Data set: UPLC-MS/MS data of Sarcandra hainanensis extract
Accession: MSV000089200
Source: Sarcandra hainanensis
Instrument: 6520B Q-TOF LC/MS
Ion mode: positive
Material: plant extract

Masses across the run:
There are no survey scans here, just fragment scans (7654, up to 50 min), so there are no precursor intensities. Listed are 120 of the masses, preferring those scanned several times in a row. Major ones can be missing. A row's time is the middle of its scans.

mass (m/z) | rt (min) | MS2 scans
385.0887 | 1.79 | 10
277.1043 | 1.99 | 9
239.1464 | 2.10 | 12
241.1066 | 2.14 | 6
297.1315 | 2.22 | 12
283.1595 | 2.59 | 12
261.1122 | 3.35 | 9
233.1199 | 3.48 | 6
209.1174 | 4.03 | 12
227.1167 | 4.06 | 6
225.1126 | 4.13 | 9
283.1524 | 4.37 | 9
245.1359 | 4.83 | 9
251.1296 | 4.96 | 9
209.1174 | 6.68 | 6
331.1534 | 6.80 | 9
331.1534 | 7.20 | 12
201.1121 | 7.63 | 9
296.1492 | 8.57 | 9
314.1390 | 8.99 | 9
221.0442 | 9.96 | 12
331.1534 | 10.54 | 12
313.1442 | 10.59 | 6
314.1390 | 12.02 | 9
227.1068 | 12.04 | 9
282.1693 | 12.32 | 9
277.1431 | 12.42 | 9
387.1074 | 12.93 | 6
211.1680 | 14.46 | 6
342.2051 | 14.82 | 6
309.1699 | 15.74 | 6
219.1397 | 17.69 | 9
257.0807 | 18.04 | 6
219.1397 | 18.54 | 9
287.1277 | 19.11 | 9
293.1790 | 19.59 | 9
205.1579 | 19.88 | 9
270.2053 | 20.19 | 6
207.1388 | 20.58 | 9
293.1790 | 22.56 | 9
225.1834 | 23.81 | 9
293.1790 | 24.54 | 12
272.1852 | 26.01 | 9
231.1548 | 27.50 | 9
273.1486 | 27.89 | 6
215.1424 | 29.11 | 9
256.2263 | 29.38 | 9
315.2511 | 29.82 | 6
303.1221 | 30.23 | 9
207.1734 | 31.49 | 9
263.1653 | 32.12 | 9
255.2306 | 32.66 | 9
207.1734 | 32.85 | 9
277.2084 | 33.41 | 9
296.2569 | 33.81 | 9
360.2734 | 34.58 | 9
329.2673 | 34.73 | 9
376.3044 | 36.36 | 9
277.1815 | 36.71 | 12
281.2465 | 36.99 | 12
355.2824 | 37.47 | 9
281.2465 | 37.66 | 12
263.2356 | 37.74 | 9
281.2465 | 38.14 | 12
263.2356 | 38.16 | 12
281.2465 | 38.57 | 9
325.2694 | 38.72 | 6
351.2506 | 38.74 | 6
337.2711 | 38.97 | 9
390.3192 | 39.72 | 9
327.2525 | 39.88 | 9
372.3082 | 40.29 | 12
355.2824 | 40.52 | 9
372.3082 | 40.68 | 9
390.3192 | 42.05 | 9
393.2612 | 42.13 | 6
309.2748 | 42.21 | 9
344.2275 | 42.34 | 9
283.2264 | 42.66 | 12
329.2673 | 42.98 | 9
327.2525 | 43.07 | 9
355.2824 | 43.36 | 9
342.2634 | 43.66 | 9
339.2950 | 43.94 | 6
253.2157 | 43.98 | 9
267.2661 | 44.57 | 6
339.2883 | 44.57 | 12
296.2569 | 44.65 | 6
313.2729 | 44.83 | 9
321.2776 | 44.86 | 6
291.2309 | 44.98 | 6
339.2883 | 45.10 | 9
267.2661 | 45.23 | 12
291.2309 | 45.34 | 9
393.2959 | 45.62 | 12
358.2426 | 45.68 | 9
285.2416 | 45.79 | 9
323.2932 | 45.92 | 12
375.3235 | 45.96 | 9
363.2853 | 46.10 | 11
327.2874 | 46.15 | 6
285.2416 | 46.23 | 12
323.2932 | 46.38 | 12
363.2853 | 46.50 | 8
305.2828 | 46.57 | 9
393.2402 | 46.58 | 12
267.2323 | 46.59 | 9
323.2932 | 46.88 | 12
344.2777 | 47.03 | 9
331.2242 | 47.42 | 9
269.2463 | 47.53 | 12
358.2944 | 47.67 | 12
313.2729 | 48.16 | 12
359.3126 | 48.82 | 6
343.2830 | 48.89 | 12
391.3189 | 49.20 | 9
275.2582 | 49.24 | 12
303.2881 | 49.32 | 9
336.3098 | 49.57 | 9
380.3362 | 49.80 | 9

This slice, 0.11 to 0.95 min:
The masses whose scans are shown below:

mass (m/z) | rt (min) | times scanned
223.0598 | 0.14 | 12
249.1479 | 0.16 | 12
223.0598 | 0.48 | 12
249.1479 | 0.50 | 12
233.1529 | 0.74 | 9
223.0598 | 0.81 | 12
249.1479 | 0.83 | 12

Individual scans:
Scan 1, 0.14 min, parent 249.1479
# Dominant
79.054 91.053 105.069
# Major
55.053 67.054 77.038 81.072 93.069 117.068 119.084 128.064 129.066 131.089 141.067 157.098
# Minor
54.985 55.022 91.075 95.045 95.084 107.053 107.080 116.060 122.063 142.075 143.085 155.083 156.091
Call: Likely formula C15H20O3 ([M+H]+, ion C15H21O3+). Likely class: Prenol lipids.
Peak assignments: 155.083 C12H11+ | 143.085 C11H11+ | 119.084 C9H11+ | 117.068 C9H9+ | 105.069 C8H9+ | 95.084 C7H11+ | 93.069 C7H9+ | 91.075 C4H11O2+ | 91.053 C7H7+ | 79.054 C6H7+ | 77.038 C6H5+ | 67.054 C5H7+ | 55.053 C4H7+

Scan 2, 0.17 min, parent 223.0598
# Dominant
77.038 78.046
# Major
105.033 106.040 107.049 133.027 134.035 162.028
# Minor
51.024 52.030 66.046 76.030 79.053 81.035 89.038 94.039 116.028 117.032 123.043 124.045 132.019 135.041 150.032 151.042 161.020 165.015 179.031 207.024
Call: [M+H]+ of Isofraxidin (C11H10O5); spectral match. COc1cc2ccc(=O)oc2c(OC)c1O The isomer Fraxidin (COc1cc2ccc(=O)oc2c(O)c1OC) fits about as well. Class: Phenylpropanoids and polyketides > Coumarins and derivatives.
Peak assignments: 133.027 C8H5O2+ (C3H6O3 lost) | 123.043 C7H7O2+ | 117.032 C8H5O+ | 107.049 C7H7O+ | 105.033 C7H5O+ | 89.038 C7H5+ | 79.053 C6H7+ | 77.038 C6H5+

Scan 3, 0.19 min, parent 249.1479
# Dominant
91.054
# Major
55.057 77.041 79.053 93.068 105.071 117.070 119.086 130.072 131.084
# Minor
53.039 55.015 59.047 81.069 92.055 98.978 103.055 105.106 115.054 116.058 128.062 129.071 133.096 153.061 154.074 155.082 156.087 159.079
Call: Likely formula C15H20O3 ([M+H]+, ion C15H21O3+). Likely class: Prenol lipids.
Peak assignments: 159.079 C11H11O+ (C4H10O2 lost) | 119.086 C9H11+ | 117.070 C9H9+ | 115.054 C9H7+ | 105.071 C8H9+ | 103.055 C8H7+ | 93.068 C7H9+ | 91.054 C7H7+ | 81.069 C6H9+ | 79.053 C6H7+ | 53.039 C4H5+

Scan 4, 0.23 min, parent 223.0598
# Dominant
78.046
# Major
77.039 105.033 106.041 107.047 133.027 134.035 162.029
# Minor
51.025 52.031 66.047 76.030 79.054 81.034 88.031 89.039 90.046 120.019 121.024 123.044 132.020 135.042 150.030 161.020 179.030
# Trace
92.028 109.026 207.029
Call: [M+H]+ of Isofraxidin (C11H10O5); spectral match. COc1cc2ccc(=O)oc2c(OC)c1O Ambiguous: Fraxidin (COc1cc2ccc(=O)oc2c(O)c1OC) fits too. Belongs to Coumarins and derivatives.
Peak assignments: 207.029 C10H7O5+ (CH4 lost) | 133.027 C8H5O2+ (C3H6O3 lost) | 123.044 C7H7O2+ | 105.033 C7H5O+ | 89.039 C7H5+ | 81.034 C5H5O+ | 79.054 C6H7+ | 77.039 C6H5+

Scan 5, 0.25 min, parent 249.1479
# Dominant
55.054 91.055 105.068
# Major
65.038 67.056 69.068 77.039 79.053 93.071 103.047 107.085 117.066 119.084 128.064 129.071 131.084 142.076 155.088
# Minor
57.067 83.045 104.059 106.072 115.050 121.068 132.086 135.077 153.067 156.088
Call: Likely formula C15H20O3 ([M+H]+, ion C15H21O3+). Likely class: Prenol lipids.
Peak assignments: 119.084 C9H11+ | 107.085 C8H11+ | 105.068 C8H9+ | 93.071 C7H9+ | 91.055 C7H7+ | 79.053 C6H7+ | 77.039 C6H5+ | 69.068 C5H9+ | 65.038 C5H5+ | 55.054 C4H7+

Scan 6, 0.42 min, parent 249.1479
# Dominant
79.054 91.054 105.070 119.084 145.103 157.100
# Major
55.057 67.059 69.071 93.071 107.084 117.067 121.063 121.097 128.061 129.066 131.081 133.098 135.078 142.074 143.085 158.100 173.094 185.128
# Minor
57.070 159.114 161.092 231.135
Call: Composition C15H21O3+; not identified further. Likely class: Prenol lipids.
Peak assignments: 231.135 C15H19O2+ (H2O lost) | 173.094 C12H13O+ (C3H8O2 lost) | 157.100 C12H13+ (C3H8O3 lost) | 143.085 C11H11+ | 121.063 C8H9O+ | 119.084 C9H11+ | 107.084 C8H11+ | 105.070 C8H9+ | 93.071 C7H9+ | 91.054 C7H7+ | 79.054 C6H7+ | 57.070 C4H9+
Possible structures for C15H20O3 [M+H]+ (probability): Micheliolide, C=C1C(=O)OC2C1CCC(C)=C1CCC(C)(O)C12: 11% | other: 89%

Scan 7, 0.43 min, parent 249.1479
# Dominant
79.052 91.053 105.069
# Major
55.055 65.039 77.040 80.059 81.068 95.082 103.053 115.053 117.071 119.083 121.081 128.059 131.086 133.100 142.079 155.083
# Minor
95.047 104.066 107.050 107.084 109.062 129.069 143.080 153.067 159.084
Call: Likely formula C15H20O3 ([M+H]+, ion C15H21O3+). Likely class: Prenol lipids.
Peak assignments: 155.083 C12H11+ | 117.071 C9H9+ | 115.053 C9H7+ | 107.084 C8H11+ | 105.069 C8H9+ | 103.053 C8H7+ | 95.047 C6H7O+ | 91.053 C7H7+ | 77.040 C6H5+ | 65.039 C5H5+ | 55.055 C4H7+

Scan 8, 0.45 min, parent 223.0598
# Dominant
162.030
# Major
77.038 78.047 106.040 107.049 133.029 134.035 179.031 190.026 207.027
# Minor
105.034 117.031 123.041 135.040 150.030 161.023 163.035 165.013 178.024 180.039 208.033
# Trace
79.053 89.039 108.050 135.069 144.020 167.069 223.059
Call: C11H10O5, seen as [M+H]+. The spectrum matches Isofraxidin, O=c1ccc2cc(OC)c(O)c(OC)c2o1 (MSI level 2). The isomer Fraxidin (COc1cc2ccc(=O)oc2c(O)c1OC) fits about as well. Belongs to Phenylpropanoids and polyketides / Coumarins and derivatives.
Peak assignments: 223.059 precursor | 207.027 C10H7O5+ (CH4 lost) | 167.069 C9H11O3+ (C2O2 lost) | 161.023 C9H5O3+ (C2H6O2 lost) | 133.029 C8H5O2+ (C3H6O3 lost) | 107.049 C7H7O+ | 105.034 C7H5O+ | 89.039 C7H5+ | 79.053 C6H7+ | 77.038 C6H5+

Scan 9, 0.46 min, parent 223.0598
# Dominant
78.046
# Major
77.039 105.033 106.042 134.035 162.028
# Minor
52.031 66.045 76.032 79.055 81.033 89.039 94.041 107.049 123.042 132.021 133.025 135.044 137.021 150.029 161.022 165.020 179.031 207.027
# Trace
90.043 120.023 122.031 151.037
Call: Isofraxidin, C11H10O5, [M+H]+, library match (level 2). SMILES COc1cc2ccc(=O)oc2c(OC)c1O The spectrum does not separate it from Fraxidin (COc1cc2ccc(=O)oc2c(O)c1OC). Class: Coumarins and derivatives.
Peak assignments: 207.027 C10H7O5+ (CH4 lost) | 161.022 C9H5O3+ (C2H6O2 lost) | 135.044 C8H7O2+ (C3H4O3 lost) | 123.042 C7H7O2+ | 107.049 C7H7O+ | 105.033 C7H5O+ | 89.039 C7H5+ | 81.033 C5H5O+ | 79.055 C6H7+ | 77.039 C6H5+

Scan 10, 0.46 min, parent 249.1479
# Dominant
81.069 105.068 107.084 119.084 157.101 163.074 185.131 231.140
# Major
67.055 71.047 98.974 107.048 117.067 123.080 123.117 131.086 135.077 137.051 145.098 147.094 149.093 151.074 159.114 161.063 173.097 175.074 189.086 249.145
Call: Composition C15H21O3+; not identified further.
Peak assignments: 249.145 precursor | 185.131 C14H17+ (CH2O2 + H2O lost) | 175.074 C11H11O2+ (C4H10O lost) | 163.074 C10H11O2+ (C5H10O lost) | 157.101 C12H13+ (C3H8O3 lost) | 151.074 C9H11O2+ (C6H10O lost) | 123.117 C9H15+ | 123.080 C8H11O+ | 119.084 C9H11+ | 107.084 C8H11+ | 107.048 C7H7O+ | 105.068 C8H9+ | 81.069 C6H9+ | 67.055 C5H7+

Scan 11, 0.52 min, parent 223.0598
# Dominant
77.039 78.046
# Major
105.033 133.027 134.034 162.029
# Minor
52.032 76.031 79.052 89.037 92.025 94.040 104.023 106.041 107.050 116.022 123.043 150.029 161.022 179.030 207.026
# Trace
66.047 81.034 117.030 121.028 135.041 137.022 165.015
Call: [M+H]+ of Isofraxidin (C11H10O5); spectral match. COc1cc2ccc(=O)oc2c(OC)c1O The spectrum does not separate it from Fraxidin (COc1cc2ccc(=O)oc2c(O)c1OC). Class: Coumarins and derivatives.
Peak assignments: 161.022 C9H5O3+ (C2H6O2 lost) | 137.022 C7H5O3+ (C4H6O2 lost) | 133.027 C8H5O2+ (C3H6O3 lost) | 123.043 C7H7O2+ | 107.050 C7H7O+ | 105.033 C7H5O+ | 89.037 C7H5+ | 81.034 C5H5O+ | 77.039 C6H5+

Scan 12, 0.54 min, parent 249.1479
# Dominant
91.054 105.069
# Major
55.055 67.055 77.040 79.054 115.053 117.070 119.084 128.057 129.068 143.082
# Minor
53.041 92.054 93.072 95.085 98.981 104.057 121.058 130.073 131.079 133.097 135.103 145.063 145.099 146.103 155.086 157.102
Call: Likely formula C15H20O3 ([M+H]+, ion C15H21O3+). Likely class: Prenol lipids.
Peak assignments: 155.086 C12H11+ | 145.063 C10H9O+ | 119.084 C9H11+ | 117.070 C9H9+ | 115.053 C9H7+ | 105.069 C8H9+ | 95.085 C7H11+ | 91.054 C7H7+ | 79.054 C6H7+ | 67.055 C5H7+ | 55.055 C4H7+

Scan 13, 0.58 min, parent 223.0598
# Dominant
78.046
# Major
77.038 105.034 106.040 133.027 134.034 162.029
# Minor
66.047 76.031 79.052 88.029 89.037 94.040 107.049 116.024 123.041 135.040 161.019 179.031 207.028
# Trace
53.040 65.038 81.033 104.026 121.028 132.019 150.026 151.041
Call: Neutral formula C11H10O5 ([M+H]+); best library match Isofraxidin, SMILES COc1cc2ccc(=O)oc2c(OC)c1O. The isomer Fraxidin (COc1cc2ccc(=O)oc2c(O)c1OC) fits about as well. (Phenylpropanoids and polyketides / Coumarins and derivatives).
Peak assignments: 207.028 C10H7O5+ (CH4 lost) | 179.031 C9H7O4+ (C2H4O lost) | 133.027 C8H5O2+ (C3H6O3 lost) | 107.049 C7H7O+ | 105.034 C7H5O+ | 89.037 C7H5+ | 81.033 C5H5O+ | 77.038 C6H5+ | 53.040 C4H5+

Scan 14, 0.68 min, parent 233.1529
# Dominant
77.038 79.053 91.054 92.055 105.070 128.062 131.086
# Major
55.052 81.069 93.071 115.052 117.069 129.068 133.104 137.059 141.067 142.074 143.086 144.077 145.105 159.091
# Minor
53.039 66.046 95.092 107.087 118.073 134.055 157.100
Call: Composition C15H21O2+; not identified further.
Peak assignments: 157.100 C12H13+ (C3H8O2 lost) | 143.086 C11H11+ (C4H10O2 lost) | 137.059 C8H9O2+ (C7H12 lost) | 117.069 C9H9+ | 105.070 C8H9+ | 93.071 C7H9+ | 91.054 C7H7+ | 81.069 C6H9+ | 79.053 C6H7+ | 77.038 C6H5+ | 53.039 C4H5+

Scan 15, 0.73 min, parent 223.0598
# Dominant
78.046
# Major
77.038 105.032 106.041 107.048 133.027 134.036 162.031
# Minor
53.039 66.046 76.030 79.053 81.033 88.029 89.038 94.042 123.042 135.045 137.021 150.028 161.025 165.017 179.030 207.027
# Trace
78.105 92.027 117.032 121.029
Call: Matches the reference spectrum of Isofraxidin. Formula C11H10O5, ion [M+H]+, structure COc1cc2ccc(=O)oc2c(OC)c1O. Alternative with the same formula: Fraxidin (COc1cc2ccc(=O)oc2c(O)c1OC). (Coumarins and derivatives).
Peak assignments: 207.027 C10H7O5+ (CH4 lost) | 165.017 C8H5O4+ (C3H6O lost) | 135.045 C8H7O2+ (C3H4O3 lost) | 133.027 C8H5O2+ (C3H6O3 lost) | 117.032 C8H5O+ | 107.048 C7H7O+ | 105.032 C7H5O+ | 89.038 C7H5+ | 81.033 C5H5O+ | 79.053 C6H7+ | 77.038 C6H5+ | 53.039 C4H5+

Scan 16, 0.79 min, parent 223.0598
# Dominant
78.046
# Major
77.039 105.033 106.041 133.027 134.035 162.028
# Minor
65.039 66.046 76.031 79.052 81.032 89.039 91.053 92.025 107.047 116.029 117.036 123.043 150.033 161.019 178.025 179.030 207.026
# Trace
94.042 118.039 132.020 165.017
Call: Level 2: Isofraxidin | C11H10O5 | [M+H]+ | COc1cc2ccc(=O)oc2c(OC)c1O Ambiguous: Fraxidin (COc1cc2ccc(=O)oc2c(O)c1OC) fits too. Compound class: Phenylpropanoids and polyketides > Coumarins and derivatives.
Peak assignments: 207.026 C10H7O5+ (CH4 lost) | 165.017 C8H5O4+ (C3H6O lost) | 133.027 C8H5O2+ (C3H6O3 lost) | 123.043 C7H7O2+ | 107.047 C7H7O+ | 105.033 C7H5O+ | 89.039 C7H5+ | 81.032 C5H5O+ | 77.039 C6H5+

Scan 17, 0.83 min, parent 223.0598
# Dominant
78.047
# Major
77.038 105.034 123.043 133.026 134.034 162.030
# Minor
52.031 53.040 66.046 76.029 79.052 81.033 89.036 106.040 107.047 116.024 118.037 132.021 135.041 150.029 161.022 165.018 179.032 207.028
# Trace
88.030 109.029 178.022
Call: C11H10O5, seen as [M+H]+. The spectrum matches Isofraxidin, COc1cc2ccc(=O)oc2c(OC)c1O (MSI level 2). Alternative with the same formula: Fraxidin (COc1cc2ccc(=O)oc2c(O)c1OC). Compound class: Phenylpropanoids and polyketides > Coumarins and derivatives.
Peak assignments: 207.028 C10H7O5+ (CH4 lost) | 179.032 C9H7O4+ (C2H4O lost) | 165.018 C8H5O4+ (C3H6O lost) | 161.022 C9H5O3+ (C2H6O2 lost) | 133.026 C8H5O2+ (C3H6O3 lost) | 123.043 C7H7O2+ | 109.029 C6H5O2+ | 105.034 C7H5O+ | 81.033 C5H5O+ | 77.038 C6H5+ | 53.040 C4H5+

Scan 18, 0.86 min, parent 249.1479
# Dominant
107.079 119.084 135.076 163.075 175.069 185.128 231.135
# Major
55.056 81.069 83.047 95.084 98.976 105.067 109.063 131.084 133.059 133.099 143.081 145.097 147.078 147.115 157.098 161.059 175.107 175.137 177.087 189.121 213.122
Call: Composition C15H21O3+; not identified further. Much of the strong signal is not assigned to this ion.

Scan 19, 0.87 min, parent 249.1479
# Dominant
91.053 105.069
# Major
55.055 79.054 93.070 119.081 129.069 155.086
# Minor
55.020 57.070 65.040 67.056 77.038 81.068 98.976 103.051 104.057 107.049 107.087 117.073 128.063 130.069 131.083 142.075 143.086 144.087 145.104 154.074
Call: Likely formula C15H20O3 ([M+H]+, ion C15H21O3+). Likely class: Prenol lipids.
Peak assignments: 155.086 C12H11+ | 143.086 C11H11+ | 107.049 C7H7O+ | 105.069 C8H9+ | 93.070 C7H9+ | 91.053 C7H7+ | 81.068 C6H9+ | 79.054 C6H7+ | 77.038 C6H5+ | 65.040 C5H5+ | 57.070 C4H9+ | 55.055 C4H7+

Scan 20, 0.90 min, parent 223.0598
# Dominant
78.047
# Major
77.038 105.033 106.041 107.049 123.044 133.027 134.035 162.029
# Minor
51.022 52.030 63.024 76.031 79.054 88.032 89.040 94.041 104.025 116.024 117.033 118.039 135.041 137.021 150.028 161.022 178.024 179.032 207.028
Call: [M+H]+ of Isofraxidin (C11H10O5); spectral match. COc1cc2ccc(=O)oc2c(OC)c1O The isomer Fraxidin (COc1cc2ccc(=O)oc2c(O)c1OC) fits about as well. Class: Coumarins and derivatives.
Peak assignments: 207.028 C10H7O5+ (CH4 lost) | 179.032 C9H7O4+ (C2H4O lost) | 161.022 C9H5O3+ (C2H6O2 lost) | 133.027 C8H5O2+ (C3H6O3 lost) | 123.044 C7H7O2+ | 117.033 C8H5O+ | 107.049 C7H7O+ | 105.033 C7H5O+ | 79.054 C6H7+ | 77.038 C6H5+

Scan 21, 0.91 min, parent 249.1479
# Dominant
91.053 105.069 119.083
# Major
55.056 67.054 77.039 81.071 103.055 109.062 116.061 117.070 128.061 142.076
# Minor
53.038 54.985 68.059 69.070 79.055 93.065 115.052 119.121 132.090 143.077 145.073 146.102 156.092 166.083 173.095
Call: Likely formula C15H20O3 ([M+H]+, ion C15H21O3+).
Peak assignments: 173.095 C12H13O+ (C3H8O2 lost) | 117.070 C9H9+ | 105.069 C8H9+ | 91.053 C7H7+ | 79.055 C6H7+ | 77.039 C6H5+ | 69.070 C5H9+ | 67.054 C5H7+ | 53.038 C4H5+
Possible structures for C15H20O3 [M+H]+ (probability): Atractylenolide III, C=C1CCCC2(C)CC3(O)OC(=O)C(C)=C3CC12: 12% | other: 88%

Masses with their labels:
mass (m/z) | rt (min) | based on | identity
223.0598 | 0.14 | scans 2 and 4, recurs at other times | putatively Isofraxidin or an isomer, C11H10O5 [M+H]+ (perhaps background, or a peak's tail)
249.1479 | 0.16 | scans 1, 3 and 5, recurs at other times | probably C15H20O3 [M+H]+ (perhaps background, or a peak's tail)
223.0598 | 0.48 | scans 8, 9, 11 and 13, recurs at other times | putatively Isofraxidin or an isomer, C11H10O5 [M+H]+ (perhaps background, or a peak's tail)
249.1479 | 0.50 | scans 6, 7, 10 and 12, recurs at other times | probably C15H20O3 [M+H]+ (perhaps background, or a peak's tail)
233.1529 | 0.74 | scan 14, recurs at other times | C15H21O2+ (perhaps background, or a peak's tail)
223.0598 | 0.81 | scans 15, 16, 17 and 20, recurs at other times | putatively Isofraxidin or an isomer, C11H10O5 [M+H]+ (perhaps background, or a peak's tail)
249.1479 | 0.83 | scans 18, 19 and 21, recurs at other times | probably C15H20O3 [M+H]+ (perhaps background, or a peak's tail)